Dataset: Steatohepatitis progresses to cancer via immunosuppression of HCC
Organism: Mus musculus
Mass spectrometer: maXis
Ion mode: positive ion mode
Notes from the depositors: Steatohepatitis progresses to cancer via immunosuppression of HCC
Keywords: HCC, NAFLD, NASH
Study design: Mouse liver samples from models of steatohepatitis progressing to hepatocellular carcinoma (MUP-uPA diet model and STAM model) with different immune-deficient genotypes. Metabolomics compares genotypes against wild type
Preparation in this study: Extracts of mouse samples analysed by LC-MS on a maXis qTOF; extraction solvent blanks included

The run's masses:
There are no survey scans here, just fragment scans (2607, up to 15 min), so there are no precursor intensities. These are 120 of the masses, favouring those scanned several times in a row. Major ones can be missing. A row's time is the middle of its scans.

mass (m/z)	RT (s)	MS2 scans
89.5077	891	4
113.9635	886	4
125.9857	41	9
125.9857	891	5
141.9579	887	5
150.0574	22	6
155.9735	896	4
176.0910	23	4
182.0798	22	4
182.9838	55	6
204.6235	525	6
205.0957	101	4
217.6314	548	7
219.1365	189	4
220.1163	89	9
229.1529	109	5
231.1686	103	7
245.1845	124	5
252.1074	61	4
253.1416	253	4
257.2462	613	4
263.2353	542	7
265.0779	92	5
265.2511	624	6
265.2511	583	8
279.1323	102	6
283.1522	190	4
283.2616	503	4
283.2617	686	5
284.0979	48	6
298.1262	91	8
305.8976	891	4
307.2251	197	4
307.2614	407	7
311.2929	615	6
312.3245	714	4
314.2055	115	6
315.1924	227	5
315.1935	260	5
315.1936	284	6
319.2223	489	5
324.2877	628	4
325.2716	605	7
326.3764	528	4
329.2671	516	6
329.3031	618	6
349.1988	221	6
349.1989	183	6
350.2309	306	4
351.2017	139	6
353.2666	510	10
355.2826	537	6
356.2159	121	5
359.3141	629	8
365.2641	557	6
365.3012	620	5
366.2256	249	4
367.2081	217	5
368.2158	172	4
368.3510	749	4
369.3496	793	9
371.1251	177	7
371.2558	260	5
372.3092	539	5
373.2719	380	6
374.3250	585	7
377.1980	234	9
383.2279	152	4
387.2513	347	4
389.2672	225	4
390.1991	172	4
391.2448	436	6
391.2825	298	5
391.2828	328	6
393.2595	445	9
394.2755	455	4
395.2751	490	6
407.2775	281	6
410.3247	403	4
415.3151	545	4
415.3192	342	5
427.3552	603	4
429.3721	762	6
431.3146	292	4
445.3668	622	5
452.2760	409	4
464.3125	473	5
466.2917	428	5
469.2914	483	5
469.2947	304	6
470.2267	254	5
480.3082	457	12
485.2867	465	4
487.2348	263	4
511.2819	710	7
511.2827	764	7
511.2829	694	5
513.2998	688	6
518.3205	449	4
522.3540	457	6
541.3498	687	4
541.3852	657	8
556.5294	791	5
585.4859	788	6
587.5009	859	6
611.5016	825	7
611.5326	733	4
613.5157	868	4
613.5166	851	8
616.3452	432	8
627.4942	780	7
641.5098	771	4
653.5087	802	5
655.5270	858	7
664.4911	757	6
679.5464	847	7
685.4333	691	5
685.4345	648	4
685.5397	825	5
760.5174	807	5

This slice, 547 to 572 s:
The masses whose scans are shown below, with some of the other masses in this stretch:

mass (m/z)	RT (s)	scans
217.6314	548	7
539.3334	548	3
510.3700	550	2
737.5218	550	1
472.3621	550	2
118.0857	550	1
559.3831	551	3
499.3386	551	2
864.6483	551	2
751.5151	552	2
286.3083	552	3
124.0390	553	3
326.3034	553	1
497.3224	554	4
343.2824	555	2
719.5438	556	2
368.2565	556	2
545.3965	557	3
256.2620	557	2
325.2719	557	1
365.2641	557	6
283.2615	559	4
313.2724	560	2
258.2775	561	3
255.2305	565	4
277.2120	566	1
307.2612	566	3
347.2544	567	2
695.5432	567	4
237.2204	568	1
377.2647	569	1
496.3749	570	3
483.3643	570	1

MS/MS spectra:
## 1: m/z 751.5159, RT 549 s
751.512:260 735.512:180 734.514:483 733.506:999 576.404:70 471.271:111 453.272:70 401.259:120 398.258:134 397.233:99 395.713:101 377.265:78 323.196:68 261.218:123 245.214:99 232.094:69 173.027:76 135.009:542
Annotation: Losses from the precursor: H2O to 733.506. Ranked ion formulas (unconfirmed): C38H76N2O10P+, score 0.15. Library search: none.

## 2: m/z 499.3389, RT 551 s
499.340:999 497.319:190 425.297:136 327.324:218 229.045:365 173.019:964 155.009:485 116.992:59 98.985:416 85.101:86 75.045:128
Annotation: A weak lead: LPG O-18:0, C24H51O8P, [M+H]+. Confidence 0.59.
Peak formulas, by exact mass: 75.045: C3H7O2+ | 85.101: C6H13+ | 98.985: H4O4P+ | 155.009: C3H8O5P+ | 173.019: C3H10O6P+ | 229.045: C6H14O7P+ | 327.324: C21H43O2+ | 425.297: C21H46O6P+ (loss of C3H6O2) | 499.340: precursor

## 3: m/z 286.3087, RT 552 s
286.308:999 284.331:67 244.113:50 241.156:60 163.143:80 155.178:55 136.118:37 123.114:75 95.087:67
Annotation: Best ion formula, uncertain: C18H40NO+. May be an in-source fragment.

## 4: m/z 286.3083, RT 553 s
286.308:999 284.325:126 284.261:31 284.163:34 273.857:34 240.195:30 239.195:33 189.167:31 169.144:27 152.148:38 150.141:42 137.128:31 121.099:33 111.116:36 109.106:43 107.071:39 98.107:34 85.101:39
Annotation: Best ion formula, uncertain: C18H40NO+. May be an in-source fragment.

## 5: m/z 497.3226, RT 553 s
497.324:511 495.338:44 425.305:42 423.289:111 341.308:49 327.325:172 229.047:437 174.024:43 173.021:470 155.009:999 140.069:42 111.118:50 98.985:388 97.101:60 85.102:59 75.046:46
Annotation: Probably LPG O-18:1, C24H49O8P, as [M+H]+. Confidence 0.87.
Peak formulas, by exact mass: 85.102: C6H13+ | 97.101: C7H13+ | 98.985: H4O4P+ | 155.009: C3H8O5P+ | 173.021: C3H10O6P+ | 327.325: C21H43O2+ | 423.289: C21H44O6P+ (loss of C3H6O2) | 425.305: C21H46O6P+ (loss of C3H4O2) | 497.324: precursor

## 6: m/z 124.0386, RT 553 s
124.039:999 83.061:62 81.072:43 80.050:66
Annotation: [M+H]+ of C6H5NO2; best candidate, uncertain: nicotinic acid, O=C(O)c1cccnc1.

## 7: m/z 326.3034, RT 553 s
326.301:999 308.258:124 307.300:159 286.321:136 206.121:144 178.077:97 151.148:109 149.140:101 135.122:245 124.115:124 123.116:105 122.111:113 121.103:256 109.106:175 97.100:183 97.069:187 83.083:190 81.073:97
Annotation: Best ion formula, uncertain: C20H40NO2+.

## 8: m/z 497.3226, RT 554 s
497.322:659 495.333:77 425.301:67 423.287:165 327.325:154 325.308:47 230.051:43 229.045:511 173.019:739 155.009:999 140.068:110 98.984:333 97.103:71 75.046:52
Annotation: Probably LPG O-18:1, C24H49O8P, as [M+H]+. Confidence 0.88.
Peak formulas, by exact mass: 98.984: H4O4P+ | 155.009: C3H8O5P+ | 173.019: C3H10O6P+ | 229.045: C6H14O7P+ | 325.308: C21H41O2+ | 327.325: C21H43O2+ | 423.287: C21H44O6P+ (loss of C3H6O2) | 425.301: C21H46O6P+ (loss of C3H4O2) | 497.322: precursor

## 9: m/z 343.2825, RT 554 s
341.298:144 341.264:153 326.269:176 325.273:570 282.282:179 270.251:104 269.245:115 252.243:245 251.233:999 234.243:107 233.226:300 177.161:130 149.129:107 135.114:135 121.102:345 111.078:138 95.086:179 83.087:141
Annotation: Ion formula C20H39O4+; adduct and structure open.

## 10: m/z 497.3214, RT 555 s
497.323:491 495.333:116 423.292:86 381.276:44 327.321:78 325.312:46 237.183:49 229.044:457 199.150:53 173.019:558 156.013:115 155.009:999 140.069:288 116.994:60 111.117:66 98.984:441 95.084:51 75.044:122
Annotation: Probably LPG O-18:1, C24H49O8P, as [M+H]+. Confidence 0.86.
Peak formulas, by exact mass: 75.044: C3H7O2+ | 95.084: C7H11+ | 98.984: H4O4P+ | 111.117: C8H15+ | 155.009: C3H8O5P+ | 173.019: C3H10O6P+ | 229.044: C6H14O7P+ | 237.183: C15H25O2+ | 325.312: C21H41O2+ | 381.276: C19H42O5P+ | 497.323: precursor

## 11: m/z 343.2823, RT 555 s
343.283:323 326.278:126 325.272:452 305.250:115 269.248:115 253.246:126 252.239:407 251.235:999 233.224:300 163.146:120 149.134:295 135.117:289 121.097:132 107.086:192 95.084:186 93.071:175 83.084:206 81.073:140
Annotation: A weak lead: MG 17:1, C20H38O4, [M+H]+. Confidence 0.58.
Peak formulas, by exact mass: 83.084: C6H11+ | 93.071: C7H9+ | 95.084: C7H11+ | 107.086: C8H11+ | 135.117: C10H15+ | 163.146: C12H19+ | 233.224: C17H29+ | 251.235: C17H31O+ (loss of C3H8O3) | 269.248: C17H33O2+ (loss of C3H6O2) | 325.272: C20H37O3+ (loss of H2O) | 343.283: precursor

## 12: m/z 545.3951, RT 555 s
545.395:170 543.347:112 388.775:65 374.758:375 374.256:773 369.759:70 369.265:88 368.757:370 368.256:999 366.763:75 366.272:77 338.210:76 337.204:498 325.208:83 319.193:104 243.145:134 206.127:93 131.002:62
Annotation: Best ion formula, uncertain: C30H58O6P+. Another ion of the same compound would help confirm this.

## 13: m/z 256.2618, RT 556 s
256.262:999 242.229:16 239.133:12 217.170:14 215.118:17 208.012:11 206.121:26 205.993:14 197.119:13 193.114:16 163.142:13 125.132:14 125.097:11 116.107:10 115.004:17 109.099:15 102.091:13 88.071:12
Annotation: Ion formula C16H34NO+; adduct and structure open. This scan alone may not settle the call.

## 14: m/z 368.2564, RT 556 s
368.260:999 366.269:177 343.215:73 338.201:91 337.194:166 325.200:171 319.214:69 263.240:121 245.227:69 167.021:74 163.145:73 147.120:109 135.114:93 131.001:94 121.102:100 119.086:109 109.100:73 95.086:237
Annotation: By mass alone: 121.102 C9H13+, 119.086 C9H11+, 95.086 C7H11+. No confident formula. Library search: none.

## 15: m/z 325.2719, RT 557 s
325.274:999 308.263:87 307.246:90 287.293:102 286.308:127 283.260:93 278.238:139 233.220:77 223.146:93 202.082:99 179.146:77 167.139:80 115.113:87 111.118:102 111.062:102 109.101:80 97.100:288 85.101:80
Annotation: Ion formula C20H37O3+; adduct and structure open. This scan alone may not settle the call.

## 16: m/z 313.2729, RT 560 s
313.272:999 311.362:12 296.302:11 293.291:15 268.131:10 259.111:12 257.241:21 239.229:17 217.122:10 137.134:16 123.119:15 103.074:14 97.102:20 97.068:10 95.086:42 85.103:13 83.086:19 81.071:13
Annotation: Ion formula C19H37O3+; adduct and structure open.

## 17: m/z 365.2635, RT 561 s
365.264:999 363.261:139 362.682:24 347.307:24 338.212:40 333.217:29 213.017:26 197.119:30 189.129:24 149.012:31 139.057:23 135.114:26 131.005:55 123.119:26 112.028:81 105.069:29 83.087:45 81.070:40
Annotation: Elutes with scan 11, and the two masses fit one molecule, C20H38O4, as [M+H]+ there and [M+Na]+ here. So this ion is probably C20H38NaO4+.

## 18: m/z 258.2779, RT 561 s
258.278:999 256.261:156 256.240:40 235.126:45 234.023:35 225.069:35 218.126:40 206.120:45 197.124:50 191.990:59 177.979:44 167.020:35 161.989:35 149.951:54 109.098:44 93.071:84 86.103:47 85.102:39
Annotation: Best ion formula, uncertain: C16H36NO+.

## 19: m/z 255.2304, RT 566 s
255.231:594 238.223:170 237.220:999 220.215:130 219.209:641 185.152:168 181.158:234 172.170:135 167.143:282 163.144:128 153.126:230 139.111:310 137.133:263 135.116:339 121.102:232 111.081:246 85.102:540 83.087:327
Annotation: Ion formula C16H31O2+; adduct and structure open. Confidence 1.00.
Peak formulas, by exact mass: 83.087: C6H11+ | 85.102: C6H13+ | 111.081: C7H11O+ | 121.102: C9H13+ | 135.116: C10H15+ | 137.133: C10H17+ | 139.111: C9H15O+ | 153.126: C10H17O+ | 167.143: C11H19O+ (loss of C5H12O) | 181.158: C12H21O+ (loss of C4H10O) | 185.152: C11H21O2+ (loss of C5H10) | 219.209: C16H27+ (loss of 2 H2O) | 237.220: C16H29O+ (loss of H2O) | 255.231: precursor

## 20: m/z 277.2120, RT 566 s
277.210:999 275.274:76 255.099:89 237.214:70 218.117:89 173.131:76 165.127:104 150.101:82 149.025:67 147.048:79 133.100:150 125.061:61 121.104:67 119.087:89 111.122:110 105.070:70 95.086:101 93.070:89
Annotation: Ion formula C16H30NaO2+; adduct and structure open. Another ion of the same compound would help confirm this.

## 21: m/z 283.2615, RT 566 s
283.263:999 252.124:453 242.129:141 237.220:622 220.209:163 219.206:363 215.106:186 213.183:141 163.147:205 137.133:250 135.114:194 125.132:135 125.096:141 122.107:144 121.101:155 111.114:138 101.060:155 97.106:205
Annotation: Probably FA 16:1 ethyl ester, C18H34O2, as [M+H]+.

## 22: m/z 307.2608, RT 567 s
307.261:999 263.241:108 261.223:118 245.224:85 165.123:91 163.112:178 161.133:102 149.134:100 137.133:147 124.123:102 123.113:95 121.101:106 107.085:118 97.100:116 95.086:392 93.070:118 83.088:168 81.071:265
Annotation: Ion formula C20H35O2+; adduct and structure open. Confidence 0.97.
Peak formulas, by exact mass: 81.071: C6H9+ | 93.070: C7H9+ | 95.086: C7H11+ | 97.100: C7H13+ | 107.085: C8H11+ | 121.101: C9H13+ | 137.133: C10H17+ | 161.133: C12H17+ | 163.112: C11H15O+ | 245.224: C18H29+ (loss of C2H6O2) | 261.223: C18H29O+ (loss of C2H6O) | 307.261: precursor

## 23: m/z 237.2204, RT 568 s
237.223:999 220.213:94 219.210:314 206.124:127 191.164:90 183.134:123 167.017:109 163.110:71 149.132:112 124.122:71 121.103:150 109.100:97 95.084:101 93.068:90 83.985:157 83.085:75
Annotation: Losses from the precursor: H2O to 219.210. By mass alone: 83.085 C6H11+. No confident formula. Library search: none.

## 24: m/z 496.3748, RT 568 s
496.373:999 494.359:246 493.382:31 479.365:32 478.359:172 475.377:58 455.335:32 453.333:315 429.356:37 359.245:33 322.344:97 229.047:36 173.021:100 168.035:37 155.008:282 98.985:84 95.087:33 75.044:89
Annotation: A weak lead: LPE O-20:0, C25H54NO6P, [M+H]+.

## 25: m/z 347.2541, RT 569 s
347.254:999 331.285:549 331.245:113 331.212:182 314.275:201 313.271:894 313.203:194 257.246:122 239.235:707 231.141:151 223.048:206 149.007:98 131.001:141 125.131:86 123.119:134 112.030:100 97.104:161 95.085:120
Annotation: By mass alone: 125.131 C9H17+. No confident formula. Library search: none.

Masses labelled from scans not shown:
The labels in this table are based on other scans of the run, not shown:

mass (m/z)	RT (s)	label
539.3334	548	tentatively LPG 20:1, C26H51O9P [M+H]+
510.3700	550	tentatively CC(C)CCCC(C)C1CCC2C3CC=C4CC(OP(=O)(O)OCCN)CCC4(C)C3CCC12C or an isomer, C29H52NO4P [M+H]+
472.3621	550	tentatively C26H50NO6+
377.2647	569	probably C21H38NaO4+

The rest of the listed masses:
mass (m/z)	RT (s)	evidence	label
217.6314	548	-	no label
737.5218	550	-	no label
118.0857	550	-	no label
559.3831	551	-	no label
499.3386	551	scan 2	tentatively LPG O-18:0, C24H51O8P [M+H]+
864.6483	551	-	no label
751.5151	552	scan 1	no label
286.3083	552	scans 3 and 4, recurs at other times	tentatively C18H40NO+ (perhaps background, or a peak's tail)
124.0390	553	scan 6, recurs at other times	tentatively nicotinic acid, C6H5NO2 [M+H]+ (perhaps background, or a peak's tail)
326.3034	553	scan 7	tentatively C20H40NO2+
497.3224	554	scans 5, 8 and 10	likely LPG O-18:1, C24H49O8P [M+H]+
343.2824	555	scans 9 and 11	tentatively MG 17:1, C20H38O4 [M+H]+
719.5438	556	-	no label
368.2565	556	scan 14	no label
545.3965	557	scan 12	tentatively C30H58O6P+
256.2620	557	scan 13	probably C16H34NO+
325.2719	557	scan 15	probably C20H37O3+
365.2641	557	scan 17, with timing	probably [M+Na]+ of the molecule that gives 343.2824 (tentatively MG 17:1)
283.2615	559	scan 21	likely FA 16:1 ethyl ester, C18H34O2 [M+H]+
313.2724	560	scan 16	probably C19H37O3+
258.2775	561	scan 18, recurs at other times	tentatively C16H36NO+ (perhaps background, or a peak's tail)
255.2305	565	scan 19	C16H31O2+
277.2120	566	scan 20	probably C16H30NaO2+
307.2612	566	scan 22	C20H35O2+
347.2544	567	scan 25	no label
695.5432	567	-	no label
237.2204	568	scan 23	no label
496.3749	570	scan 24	tentatively LPE O-20:0, C25H54NO6P [M+H]+
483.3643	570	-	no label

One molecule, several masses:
- At 555 s, 2 masses probably come from one molecule, tentatively MG 17:1 (C20H38O4): 343.2824 [M+H]+ and 365.2641 [M+Na]+.